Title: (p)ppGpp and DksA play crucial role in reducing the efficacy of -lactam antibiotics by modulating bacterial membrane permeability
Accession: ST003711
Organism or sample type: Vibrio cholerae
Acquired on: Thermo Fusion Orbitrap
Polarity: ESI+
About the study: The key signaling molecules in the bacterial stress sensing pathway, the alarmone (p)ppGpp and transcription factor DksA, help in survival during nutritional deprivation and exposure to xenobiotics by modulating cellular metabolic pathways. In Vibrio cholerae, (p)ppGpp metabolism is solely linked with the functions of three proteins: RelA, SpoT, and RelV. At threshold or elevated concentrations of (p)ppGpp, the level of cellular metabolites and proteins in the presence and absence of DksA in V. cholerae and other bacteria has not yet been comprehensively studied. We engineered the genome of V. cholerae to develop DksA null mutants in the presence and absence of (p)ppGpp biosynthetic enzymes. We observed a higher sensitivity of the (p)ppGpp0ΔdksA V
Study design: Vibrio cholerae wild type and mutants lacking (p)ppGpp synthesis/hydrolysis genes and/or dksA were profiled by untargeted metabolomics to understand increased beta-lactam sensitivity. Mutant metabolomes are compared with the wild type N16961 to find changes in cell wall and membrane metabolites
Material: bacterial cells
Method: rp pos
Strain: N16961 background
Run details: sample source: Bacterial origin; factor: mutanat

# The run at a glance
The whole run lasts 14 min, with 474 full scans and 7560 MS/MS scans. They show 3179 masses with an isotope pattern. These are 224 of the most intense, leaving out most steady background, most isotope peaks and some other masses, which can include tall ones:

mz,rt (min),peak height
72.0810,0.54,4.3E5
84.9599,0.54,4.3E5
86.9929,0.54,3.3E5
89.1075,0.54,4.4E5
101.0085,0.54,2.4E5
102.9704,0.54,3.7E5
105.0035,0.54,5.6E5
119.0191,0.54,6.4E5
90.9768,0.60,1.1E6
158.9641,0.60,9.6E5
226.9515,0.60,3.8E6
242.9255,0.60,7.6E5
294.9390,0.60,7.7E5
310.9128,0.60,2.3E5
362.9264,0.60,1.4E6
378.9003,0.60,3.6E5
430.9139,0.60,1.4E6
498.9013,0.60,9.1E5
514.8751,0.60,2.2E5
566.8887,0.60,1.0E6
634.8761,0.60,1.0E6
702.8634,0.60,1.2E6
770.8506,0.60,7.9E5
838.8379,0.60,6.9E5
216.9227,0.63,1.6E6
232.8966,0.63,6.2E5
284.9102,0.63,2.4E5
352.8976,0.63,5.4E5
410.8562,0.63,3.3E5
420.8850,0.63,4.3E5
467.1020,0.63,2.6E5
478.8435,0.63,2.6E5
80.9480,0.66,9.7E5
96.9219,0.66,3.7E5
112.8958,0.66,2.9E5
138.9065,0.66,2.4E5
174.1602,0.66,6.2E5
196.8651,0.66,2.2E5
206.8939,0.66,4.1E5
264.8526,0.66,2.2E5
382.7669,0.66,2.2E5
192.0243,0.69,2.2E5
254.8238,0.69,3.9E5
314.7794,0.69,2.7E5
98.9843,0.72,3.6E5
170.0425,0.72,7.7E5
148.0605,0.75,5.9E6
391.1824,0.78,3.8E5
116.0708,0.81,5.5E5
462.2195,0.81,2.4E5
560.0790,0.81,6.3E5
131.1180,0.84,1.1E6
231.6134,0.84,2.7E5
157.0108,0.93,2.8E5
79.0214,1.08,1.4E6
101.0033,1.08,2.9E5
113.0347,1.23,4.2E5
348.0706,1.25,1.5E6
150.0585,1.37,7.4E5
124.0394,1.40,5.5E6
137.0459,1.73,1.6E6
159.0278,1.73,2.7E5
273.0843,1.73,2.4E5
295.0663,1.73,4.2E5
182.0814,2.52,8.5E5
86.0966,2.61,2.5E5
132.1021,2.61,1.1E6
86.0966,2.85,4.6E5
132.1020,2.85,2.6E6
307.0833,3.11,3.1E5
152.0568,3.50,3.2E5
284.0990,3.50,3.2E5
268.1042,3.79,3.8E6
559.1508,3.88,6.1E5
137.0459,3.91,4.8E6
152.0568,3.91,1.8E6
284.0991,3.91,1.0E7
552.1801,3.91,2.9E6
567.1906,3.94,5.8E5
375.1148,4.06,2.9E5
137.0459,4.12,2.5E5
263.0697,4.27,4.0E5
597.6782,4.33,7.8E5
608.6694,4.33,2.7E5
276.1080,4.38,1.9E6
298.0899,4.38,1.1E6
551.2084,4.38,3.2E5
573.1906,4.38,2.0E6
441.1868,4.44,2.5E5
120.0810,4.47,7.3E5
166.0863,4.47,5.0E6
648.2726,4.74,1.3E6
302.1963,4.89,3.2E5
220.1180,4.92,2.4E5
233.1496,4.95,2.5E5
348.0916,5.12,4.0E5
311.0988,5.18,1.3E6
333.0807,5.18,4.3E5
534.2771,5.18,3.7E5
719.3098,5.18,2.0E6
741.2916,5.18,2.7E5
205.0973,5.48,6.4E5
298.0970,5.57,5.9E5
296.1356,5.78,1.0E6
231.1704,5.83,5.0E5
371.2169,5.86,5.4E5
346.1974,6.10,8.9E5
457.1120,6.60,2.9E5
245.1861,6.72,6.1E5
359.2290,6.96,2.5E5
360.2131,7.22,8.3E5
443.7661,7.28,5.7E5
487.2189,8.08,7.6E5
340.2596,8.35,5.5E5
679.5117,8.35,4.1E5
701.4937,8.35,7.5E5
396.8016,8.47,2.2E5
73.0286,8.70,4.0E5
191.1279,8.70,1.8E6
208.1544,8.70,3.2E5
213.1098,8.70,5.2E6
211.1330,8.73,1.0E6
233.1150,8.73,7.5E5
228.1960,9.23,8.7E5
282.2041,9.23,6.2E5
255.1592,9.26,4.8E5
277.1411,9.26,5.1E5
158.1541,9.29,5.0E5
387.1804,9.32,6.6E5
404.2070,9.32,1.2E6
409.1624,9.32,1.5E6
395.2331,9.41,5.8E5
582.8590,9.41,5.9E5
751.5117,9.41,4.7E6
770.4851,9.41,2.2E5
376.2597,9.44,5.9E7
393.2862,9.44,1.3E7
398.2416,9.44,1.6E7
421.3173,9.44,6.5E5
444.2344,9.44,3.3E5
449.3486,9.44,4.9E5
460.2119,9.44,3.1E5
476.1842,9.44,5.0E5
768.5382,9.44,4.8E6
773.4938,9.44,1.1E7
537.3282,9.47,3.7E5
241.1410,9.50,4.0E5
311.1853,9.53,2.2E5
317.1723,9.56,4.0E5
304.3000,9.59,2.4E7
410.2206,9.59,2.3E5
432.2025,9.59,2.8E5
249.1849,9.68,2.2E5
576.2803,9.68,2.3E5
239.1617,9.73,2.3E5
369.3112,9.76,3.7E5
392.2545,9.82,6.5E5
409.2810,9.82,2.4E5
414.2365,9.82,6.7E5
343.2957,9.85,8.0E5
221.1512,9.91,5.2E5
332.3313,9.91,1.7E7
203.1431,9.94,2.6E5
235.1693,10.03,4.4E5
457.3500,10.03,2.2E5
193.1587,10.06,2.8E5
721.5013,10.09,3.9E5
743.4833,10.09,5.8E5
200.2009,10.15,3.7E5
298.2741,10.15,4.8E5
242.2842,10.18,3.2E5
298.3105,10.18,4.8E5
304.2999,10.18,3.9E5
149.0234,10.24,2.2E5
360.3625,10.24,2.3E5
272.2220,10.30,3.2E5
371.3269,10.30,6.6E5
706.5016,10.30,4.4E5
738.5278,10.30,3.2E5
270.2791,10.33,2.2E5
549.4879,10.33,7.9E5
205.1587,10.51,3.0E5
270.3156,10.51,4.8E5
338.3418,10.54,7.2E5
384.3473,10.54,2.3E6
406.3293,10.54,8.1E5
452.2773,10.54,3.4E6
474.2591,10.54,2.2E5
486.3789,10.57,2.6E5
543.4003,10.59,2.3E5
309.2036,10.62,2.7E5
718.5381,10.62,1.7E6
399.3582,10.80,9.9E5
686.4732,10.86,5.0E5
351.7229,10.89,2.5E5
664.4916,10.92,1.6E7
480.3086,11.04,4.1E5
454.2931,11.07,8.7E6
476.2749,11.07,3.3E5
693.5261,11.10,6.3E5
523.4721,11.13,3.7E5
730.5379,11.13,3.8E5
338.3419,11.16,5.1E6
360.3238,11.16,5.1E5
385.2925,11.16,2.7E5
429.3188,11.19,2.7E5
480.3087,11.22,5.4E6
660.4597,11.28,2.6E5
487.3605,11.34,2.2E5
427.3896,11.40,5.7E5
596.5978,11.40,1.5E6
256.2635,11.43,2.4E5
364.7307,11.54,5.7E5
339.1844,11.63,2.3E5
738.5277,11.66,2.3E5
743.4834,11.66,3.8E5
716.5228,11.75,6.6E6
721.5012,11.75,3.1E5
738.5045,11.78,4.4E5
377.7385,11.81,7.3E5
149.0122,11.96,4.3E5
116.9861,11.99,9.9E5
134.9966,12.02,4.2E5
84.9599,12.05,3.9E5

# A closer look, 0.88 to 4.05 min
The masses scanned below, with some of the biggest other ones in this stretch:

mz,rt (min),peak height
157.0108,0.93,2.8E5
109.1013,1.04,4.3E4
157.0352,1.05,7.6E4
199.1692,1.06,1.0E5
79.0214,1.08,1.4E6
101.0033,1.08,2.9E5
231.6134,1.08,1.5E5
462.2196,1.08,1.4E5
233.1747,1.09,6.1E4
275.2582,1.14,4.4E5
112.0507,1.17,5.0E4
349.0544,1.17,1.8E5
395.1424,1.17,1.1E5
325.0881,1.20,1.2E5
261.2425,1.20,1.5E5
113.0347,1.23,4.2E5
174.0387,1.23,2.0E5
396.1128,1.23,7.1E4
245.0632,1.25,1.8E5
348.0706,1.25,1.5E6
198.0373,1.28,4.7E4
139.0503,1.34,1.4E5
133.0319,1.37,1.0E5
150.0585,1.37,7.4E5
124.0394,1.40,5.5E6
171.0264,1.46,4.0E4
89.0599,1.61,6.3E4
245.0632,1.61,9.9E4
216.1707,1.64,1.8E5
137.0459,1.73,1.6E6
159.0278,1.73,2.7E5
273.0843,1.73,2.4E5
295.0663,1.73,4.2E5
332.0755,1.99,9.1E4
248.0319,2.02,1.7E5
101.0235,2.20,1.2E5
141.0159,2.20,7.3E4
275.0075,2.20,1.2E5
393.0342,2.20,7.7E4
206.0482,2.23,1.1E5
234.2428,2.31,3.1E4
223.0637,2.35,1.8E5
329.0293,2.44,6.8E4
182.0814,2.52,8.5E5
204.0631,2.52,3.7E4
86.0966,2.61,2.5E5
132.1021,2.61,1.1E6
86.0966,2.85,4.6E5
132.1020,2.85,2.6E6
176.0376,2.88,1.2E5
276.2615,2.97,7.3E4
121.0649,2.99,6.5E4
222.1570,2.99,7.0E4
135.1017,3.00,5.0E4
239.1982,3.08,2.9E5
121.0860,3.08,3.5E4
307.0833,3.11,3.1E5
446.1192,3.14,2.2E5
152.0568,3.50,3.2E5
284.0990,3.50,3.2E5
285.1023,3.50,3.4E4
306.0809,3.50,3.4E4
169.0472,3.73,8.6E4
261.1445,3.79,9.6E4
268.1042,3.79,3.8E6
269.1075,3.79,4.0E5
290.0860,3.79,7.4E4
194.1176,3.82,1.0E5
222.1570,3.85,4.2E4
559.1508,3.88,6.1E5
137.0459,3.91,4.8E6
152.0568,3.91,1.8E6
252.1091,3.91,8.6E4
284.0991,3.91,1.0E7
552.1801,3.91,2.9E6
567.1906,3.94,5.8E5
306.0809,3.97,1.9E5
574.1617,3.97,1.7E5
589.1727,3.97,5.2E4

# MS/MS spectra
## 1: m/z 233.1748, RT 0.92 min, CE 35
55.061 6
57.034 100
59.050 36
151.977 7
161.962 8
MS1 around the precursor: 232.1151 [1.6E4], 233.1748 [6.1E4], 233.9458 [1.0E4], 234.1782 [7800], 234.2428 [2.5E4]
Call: The ion is C12H25O4+. Estimated probability 0.95.
Candidates, with the chance of each: 0.05 Tetrapropylene glycol, CC(O)COC(C)COC(C)COC(C)CO as [M+H-H2O]+; 0.05 3-[3-(3-prop-2-enoxypropoxy)propoxy]propan-1-ol, C=CCOCCCOCCCOCCCO as [M+H]+; 0.90 none of these
Assigned peaks: 57.034 C3H5O+; 59.050 C3H7O+

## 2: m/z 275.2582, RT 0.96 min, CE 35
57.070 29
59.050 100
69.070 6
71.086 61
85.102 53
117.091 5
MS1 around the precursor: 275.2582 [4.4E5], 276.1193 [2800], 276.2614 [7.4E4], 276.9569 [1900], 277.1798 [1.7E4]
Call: C16H35O3+; most likely C16H34O3 as [M+H]+. No structure assigned. Estimated probability 0.99.
Candidates for C16H34O3 [M+H]+, with the chance of each: 0.11 1-(1-decoxypropan-2-yloxy)propan-2-ol, CCCCCCCCCCOCC(C)OCC(C)O; 0.08 CC(C)CCCC(C)CCOCC(C)OCC(C)O (in silico); 0.81 none of these
Assigned peaks: 57.070 C4H9+; 59.050 C3H7O+; 69.070 C5H9+; 71.086 C5H11+; 85.102 C6H13+; 117.091 C6H13O2+

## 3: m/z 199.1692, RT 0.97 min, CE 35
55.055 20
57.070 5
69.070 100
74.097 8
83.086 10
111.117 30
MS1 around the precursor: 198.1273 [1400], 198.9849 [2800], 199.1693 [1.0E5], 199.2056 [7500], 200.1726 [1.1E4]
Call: The ion is C12H23O2+. Estimated probability 1.00.
Assigned peaks: 55.055 C4H7+; 57.070 C4H9+; 69.070 C5H9+; 83.086 C6H11+; 111.117 C8H15+

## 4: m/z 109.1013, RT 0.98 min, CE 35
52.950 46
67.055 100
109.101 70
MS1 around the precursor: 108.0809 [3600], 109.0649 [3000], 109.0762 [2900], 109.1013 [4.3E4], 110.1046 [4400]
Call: The ion is C8H13+. This scan alone may not settle the call. Estimated probability 0.98.
Assigned peaks: 67.055 C5H7+; 109.101 C8H13+ precursor

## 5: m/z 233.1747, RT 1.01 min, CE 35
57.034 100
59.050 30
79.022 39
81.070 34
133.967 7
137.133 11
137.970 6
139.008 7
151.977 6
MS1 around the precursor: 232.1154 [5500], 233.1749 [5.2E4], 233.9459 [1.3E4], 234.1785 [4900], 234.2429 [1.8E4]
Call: The ion is C12H25O4+. Estimated probability 0.98.
Candidates, with the chance of each: 0.05 C=CCOCC(C)OCC(C)OCC(C)O as [M+H]+; 0.05 Tetrapropylene glycol, CC(O)COC(C)COC(C)COC(C)CO as [M+H-H2O]+; 0.90 none of these
Assigned peaks: 57.034 C3H5O+; 59.050 C3H7O+; 81.070 C6H9+; 137.133 C10H17+

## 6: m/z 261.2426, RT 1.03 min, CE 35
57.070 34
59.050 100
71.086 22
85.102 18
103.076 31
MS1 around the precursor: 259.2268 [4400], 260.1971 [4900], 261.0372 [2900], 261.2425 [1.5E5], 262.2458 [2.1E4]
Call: C15H33O3+; most likely C15H32O3 as [M+H]+. No structure assigned. Estimated probability 0.96.
Candidates for C15H32O3 [M+H]+, with the chance of each: 0.45 1-[2-(2-methoxyethoxy)ethoxy]decane, CCCCCCCCCCOCCOCCOC; 0.55 none of these
Assigned peaks: 57.070 C4H9+; 59.050 C3H7O+; 71.086 C5H11+; 85.102 C6H13+; 103.076 C5H11O2+

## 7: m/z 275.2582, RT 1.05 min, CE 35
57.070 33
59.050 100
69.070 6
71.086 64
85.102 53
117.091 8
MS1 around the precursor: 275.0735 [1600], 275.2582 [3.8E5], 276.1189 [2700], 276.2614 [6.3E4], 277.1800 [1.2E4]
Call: C16H35O3+; most likely C16H34O3 as [M+H]+. No structure assigned. Estimated probability 0.99.
Candidates for C16H34O3 [M+H]+, with the chance of each: 0.11 1-(1-decoxypropan-2-yloxy)propan-2-ol, CCCCCCCCCCOCC(C)OCC(C)O; 0.08 CC(C)CCCC(C)CCOCC(C)OCC(C)O (in silico); 0.81 none of these
Assigned peaks: 57.070 C4H9+; 59.050 C3H7O+; 69.070 C5H9+; 71.086 C5H11+; 85.102 C6H13+; 117.091 C6H13O2+

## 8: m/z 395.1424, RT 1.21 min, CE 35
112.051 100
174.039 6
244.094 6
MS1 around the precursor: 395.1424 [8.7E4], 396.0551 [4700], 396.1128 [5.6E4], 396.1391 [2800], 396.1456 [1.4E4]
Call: Fragments with one fitting formula: 112.051 C4H6N3O+. Candidate ion formulas, none certain: C14H19N8O6+, score 0.10.

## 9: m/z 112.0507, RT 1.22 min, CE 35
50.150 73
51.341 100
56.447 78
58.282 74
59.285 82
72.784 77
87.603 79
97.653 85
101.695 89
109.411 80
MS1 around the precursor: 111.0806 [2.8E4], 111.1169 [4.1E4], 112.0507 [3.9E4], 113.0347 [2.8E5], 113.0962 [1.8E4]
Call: The ion is C4H6N3O+. This scan alone may not settle the call. Some main peaks are unassigned, so the spectrum may be mixed.

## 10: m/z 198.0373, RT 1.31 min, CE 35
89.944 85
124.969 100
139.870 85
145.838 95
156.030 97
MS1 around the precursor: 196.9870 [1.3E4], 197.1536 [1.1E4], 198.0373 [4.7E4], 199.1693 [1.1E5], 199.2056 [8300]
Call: Reads as inorganic or metal-containing ion. Estimated probability 0.65.

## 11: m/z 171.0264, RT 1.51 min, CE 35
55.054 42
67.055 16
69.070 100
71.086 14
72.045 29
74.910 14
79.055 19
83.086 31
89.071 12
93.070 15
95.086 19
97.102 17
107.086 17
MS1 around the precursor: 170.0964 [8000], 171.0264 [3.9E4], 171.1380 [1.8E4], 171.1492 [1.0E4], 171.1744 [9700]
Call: Not annotated. The spectrum may be mixed.

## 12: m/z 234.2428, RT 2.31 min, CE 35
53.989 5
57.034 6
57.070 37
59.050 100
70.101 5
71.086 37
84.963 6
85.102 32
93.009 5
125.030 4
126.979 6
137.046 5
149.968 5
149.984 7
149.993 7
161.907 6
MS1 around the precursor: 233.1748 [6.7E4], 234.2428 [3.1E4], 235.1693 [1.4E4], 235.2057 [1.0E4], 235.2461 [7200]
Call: C13H32NO2+; most likely C13H28O2 as [M+NH4]+. No structure assigned. Estimated probability 0.89.
Assigned peaks: 57.034 C3H5O+; 57.070 C4H9+; 59.050 C3H7O+; 71.086 C5H11+; 85.102 C6H13+

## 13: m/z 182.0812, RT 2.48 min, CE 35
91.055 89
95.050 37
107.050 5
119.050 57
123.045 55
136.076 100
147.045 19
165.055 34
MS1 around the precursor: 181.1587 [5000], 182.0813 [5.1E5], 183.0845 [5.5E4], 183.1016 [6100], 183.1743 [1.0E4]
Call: [M+H]+, C9H11NO3, NC(Cc1ccc(O)cc1)C(=O)O, Tyrosine [level 2].
Assigned peaks: 91.055 C7H7+ benzyl/tropylium; 95.050 C6H7O+; 107.050 C7H7O+ hydroxybenzyl; 119.050 C8H7O+; 123.045 C7H7O2+; 136.076 C8H10NO+ tyrosine immonium; 147.045 C9H7O2+; 165.055 C9H9O3+

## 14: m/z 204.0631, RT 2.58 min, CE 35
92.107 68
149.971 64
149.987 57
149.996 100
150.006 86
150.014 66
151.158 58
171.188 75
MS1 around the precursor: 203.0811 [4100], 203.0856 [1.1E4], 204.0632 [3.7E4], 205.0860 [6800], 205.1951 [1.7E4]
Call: Comes out with scan 13, and together they fit one molecule, C9H11NO3, as [M+H]+ there and [M+Na]+ here. So this ion is probably C9H11NNaO3+.

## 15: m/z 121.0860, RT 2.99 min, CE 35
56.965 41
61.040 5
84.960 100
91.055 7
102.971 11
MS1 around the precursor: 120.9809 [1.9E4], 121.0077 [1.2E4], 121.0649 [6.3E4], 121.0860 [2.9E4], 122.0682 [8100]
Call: Tentative composition C5H13O3+. Another ion of the same compound would help confirm this. Some main peaks are unassigned, so the spectrum may be mixed. The spectrum may be mixed.

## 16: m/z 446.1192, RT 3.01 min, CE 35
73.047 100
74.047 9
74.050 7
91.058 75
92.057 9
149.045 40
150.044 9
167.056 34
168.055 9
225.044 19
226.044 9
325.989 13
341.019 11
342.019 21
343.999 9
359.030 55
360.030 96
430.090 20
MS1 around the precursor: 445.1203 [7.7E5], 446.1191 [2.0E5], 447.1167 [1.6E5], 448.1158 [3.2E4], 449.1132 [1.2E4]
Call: Reads as siloxane background ion. Estimated probability 0.95.

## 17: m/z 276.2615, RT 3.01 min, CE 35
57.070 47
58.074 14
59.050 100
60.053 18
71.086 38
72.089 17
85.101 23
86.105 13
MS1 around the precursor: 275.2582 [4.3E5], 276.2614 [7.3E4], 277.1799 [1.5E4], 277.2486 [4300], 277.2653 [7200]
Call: C16H35O3+; most likely C16H34O3 as [M+H]+. No structure assigned. The selected precursor is its M+1 isotope peak. Estimated probability 0.92.

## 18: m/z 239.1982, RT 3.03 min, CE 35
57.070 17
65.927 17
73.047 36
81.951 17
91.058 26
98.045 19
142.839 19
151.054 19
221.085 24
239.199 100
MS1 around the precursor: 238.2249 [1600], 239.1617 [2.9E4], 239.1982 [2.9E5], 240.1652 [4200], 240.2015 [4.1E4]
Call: Reads as siloxane background ion. This scan alone may not settle the call. Estimated probability 0.93.

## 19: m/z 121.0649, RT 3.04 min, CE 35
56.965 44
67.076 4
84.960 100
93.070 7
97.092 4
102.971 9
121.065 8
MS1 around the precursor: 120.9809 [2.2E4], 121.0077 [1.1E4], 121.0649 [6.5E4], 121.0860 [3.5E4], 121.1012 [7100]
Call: Tentative composition C8H9O+. This spectrum alone may not be enough to confirm it. Some main peaks are unassigned, so the spectrum may be mixed. The spectrum may be mixed.

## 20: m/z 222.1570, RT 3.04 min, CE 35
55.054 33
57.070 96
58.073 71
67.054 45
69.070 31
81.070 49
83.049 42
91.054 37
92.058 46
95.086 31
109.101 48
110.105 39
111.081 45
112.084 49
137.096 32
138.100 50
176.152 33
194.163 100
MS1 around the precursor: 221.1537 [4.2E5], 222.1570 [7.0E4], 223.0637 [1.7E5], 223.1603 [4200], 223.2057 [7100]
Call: The ion is C14H21O2+. The selected precursor is its M+1 isotope peak.

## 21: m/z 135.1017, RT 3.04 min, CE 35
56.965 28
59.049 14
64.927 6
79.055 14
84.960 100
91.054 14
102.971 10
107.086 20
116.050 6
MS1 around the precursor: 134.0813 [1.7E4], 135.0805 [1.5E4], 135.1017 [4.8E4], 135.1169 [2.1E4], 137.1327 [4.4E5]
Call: Tentative composition C6H15O3+. Some main peaks are unassigned, so the spectrum may be mixed. The spectrum may be mixed.

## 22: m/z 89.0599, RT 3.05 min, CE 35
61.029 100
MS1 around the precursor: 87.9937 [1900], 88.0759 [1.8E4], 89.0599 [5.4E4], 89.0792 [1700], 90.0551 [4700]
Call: C4H9O2+; most likely C4H8O2 as [M+H]+. No structure assigned. This scan alone may not settle the call. Estimated probability 0.71.
Candidates for C4H8O2 [M+H]+, with the chance of each: 0.45 Ethyl acetate, CCOC(C)=O; 0.08 Isopropyl formate, CC(C)OC=O; 0.03 1,3-Dioxane, C1COCOC1; 0.44 none of these
Assigned peaks: 61.029 C2H5O2+

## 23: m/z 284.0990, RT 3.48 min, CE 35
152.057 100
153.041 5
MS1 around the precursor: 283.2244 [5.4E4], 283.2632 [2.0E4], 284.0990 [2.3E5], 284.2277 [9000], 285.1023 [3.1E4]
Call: Putatively Guanosine (C10H13N5O5, [M+H]+): Nc1nc(=O)c2ncn(C3OC(CO)C(O)C3O)c2[nH]1.
Assigned peaks: 152.057 C5H6N5O+ protonated guanine; 153.041 C5H5N4O2+

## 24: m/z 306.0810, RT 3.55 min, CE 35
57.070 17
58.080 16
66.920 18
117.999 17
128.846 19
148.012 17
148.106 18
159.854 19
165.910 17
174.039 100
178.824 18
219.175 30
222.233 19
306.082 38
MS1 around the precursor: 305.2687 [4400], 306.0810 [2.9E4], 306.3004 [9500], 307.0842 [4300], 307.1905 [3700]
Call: Comes out with scan 23, and together they fit one molecule, C10H13N5O5, as [M+H]+ there and [M+Na]+ here. The ion is then C10H13N5NaO5+.

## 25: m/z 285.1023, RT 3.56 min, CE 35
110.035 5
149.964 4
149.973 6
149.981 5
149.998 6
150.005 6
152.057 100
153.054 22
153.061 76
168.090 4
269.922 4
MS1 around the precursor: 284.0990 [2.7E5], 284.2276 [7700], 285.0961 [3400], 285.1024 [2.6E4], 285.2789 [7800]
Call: C10H14N5O5+; most likely C10H13N5O5 as [M+H]+. No structure assigned. The selected precursor is its M+1 isotope peak. Estimated probability 0.91.

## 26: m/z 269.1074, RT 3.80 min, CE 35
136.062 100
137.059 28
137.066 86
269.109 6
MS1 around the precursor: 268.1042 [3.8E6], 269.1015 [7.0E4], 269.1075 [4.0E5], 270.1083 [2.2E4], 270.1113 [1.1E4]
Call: The ion is C10H14N5O4+. The selected precursor is its M+1 isotope peak. Estimated probability 0.97.

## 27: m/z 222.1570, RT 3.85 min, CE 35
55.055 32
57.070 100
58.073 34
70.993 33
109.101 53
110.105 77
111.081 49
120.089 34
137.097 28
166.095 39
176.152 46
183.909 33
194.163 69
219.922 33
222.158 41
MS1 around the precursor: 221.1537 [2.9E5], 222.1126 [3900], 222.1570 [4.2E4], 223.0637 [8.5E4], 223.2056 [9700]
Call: The ion is C14H21O2+. The selected precursor is its M+1 isotope peak.

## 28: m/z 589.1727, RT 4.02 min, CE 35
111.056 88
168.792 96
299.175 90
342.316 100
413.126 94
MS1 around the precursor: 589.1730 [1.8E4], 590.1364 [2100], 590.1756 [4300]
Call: The ion is C20H26N10NaO10+. Another ion of the same compound would help confirm this. Estimated probability 0.97.
Assigned peaks: 111.056 C5H7N2O+; 413.126 C10H18N10NaO7+

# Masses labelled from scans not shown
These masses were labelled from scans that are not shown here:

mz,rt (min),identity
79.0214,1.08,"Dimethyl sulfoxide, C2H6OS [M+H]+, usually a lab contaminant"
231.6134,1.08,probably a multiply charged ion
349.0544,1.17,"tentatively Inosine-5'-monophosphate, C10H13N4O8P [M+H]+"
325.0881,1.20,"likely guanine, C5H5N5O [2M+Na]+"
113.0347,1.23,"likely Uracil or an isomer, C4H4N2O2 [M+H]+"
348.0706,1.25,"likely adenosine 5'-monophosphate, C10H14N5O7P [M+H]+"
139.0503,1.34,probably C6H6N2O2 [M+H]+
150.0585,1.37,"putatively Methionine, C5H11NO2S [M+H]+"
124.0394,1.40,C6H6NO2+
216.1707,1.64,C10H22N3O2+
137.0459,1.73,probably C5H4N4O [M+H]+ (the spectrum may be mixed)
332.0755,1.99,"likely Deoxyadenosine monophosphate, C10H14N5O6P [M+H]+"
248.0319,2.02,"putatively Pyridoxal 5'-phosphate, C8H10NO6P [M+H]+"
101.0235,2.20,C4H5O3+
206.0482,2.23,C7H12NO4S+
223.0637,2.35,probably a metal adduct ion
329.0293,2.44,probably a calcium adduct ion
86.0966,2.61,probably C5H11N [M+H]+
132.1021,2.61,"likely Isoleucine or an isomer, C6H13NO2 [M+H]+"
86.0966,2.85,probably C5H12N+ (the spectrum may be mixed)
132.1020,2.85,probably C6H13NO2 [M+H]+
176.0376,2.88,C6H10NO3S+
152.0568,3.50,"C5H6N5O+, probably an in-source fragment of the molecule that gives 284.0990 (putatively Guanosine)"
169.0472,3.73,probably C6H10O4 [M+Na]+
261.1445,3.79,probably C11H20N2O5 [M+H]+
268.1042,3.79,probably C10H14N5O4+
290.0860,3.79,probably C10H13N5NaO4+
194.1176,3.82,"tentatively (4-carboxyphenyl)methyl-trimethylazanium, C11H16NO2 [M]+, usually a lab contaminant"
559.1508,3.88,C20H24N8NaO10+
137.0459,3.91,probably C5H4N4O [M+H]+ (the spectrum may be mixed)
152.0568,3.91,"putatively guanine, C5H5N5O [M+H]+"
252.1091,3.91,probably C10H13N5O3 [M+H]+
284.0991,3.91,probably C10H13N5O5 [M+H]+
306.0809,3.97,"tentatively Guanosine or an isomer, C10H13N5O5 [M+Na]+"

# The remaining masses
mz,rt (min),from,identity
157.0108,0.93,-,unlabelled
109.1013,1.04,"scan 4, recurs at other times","probably C8H13+ (perhaps background, or a peak's tail)"
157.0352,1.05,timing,"probably [2M+H]+ of the molecule that gives 79.0214 (Dimethyl sulfoxide), usually a lab contaminant"
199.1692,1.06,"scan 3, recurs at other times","C12H23O2+ (perhaps background, or a peak's tail)"
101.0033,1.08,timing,"probably [M+Na]+ of the molecule that gives 79.0214 (Dimethyl sulfoxide), usually a lab contaminant"
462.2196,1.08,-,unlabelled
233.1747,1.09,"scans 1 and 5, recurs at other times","C12H25O4+ (perhaps background, or a peak's tail)"
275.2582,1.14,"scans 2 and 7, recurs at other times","probably C16H34O3 [M+H]+ (perhaps background, or a peak's tail)"
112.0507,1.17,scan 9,probably C4H6N3O+ (the spectrum may be mixed)
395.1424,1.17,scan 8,unlabelled
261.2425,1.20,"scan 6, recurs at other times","probably C15H32O3 [M+H]+ (perhaps background, or a peak's tail)"
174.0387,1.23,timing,probably [M+Na]+ of the molecule that gives 325.0881 (likely guanine)
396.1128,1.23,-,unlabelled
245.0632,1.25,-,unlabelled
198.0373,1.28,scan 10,probably an inorganic or metal-containing ion
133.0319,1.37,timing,probably [M+H-NH3]+ of the molecule that gives 150.0585 (putatively Methionine)
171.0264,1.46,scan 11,unlabelled
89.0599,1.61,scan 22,probably C4H8O2 [M+H]+
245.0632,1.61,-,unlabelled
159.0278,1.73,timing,probably [M+Na]+ of the molecule that gives 137.0459 (C5H4N4O)
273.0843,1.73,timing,probably [2M+H]+ of the molecule that gives 137.0459 (C5H4N4O)
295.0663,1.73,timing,probably [2M+Na]+ of the molecule that gives 137.0459 (C5H4N4O)
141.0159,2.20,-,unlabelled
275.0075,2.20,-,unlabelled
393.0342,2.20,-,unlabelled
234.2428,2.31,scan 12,probably C13H28O2 [M+NH4]+
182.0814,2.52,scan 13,"putatively Tyrosine, C9H11NO3 [M+H]+"
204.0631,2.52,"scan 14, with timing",probably [M+Na]+ of the molecule that gives 182.0814 (putatively Tyrosine)
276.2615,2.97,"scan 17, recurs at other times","perhaps an isotope peak of C16H35O3+ (perhaps background, or a peak's tail)"
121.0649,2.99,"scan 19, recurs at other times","tentatively C8H9O+ (the spectrum may be mixed) (perhaps background, or a peak's tail)"
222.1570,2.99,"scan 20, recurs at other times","perhaps an isotope peak of C14H21O2+ (perhaps background, or a peak's tail)"
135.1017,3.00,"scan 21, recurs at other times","tentatively C6H15O3+ (the spectrum may be mixed) (perhaps background, or a peak's tail)"
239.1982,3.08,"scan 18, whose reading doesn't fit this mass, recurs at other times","unlabelled (perhaps background, or a peak's tail)"
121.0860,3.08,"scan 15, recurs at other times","tentatively C5H13O3+ (the spectrum may be mixed) (perhaps background, or a peak's tail)"
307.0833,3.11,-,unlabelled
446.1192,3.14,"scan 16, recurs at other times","probably a siloxane background ion (perhaps background, or a peak's tail)"
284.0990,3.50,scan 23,"putatively Guanosine, C10H13N5O5 [M+H]+"
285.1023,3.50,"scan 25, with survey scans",probably an isotope peak of 284.0990
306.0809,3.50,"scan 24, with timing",probably [M+Na]+ of the molecule that gives 284.0990 (putatively Guanosine)
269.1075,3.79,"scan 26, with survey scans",probably an isotope peak of 268.1042
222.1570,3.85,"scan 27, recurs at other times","perhaps an isotope peak of C14H21O2+ (perhaps background, or a peak's tail)"
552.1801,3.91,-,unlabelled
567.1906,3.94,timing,probably [2M+H]+ of the molecule that gives 284.0991 (C10H13N5O5)
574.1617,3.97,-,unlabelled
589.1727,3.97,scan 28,probably C20H26N10NaO10+

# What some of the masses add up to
- At 1.08 min, 3 masses probably come from one molecule, Dimethyl sulfoxide (C2H6OS), usually a lab contaminant: 79.0214 [M+H]+, 101.0033 [M+Na]+ and 157.0352 [2M+H]+.
- At 1.20 min, 2 masses probably come from one molecule, likely guanine (C5H5N5O): 325.0881 [2M+Na]+ and 174.0387 [M+Na]+.
- At 1.37 min, 2 masses probably come from one molecule, putatively Methionine (C5H11NO2S): 150.0585 [M+H]+ and 133.0319 [M+H-NH3]+.
- At 1.73 min, 4 masses probably come from one molecule, C5H4N4O: 137.0459 [M+H]+, 159.0278 [M+Na]+, 273.0843 [2M+H]+ and 295.0663 [2M+Na]+.
- At 2.52 min, 2 masses probably come from one molecule, putatively Tyrosine (C9H11NO3): 182.0814 [M+H]+ and 204.0631 [M+Na]+.
- At 3.50 min, 3 masses probably come from one molecule, putatively Guanosine (C10H13N5O5): 284.0990 [M+H]+, 306.0809 [M+Na]+ and 152.0568 fragment.
- At 3.91 min, 2 masses probably come from one molecule, C10H13N5O5: 284.0991 [M+H]+ and 567.1906 [2M+H]+.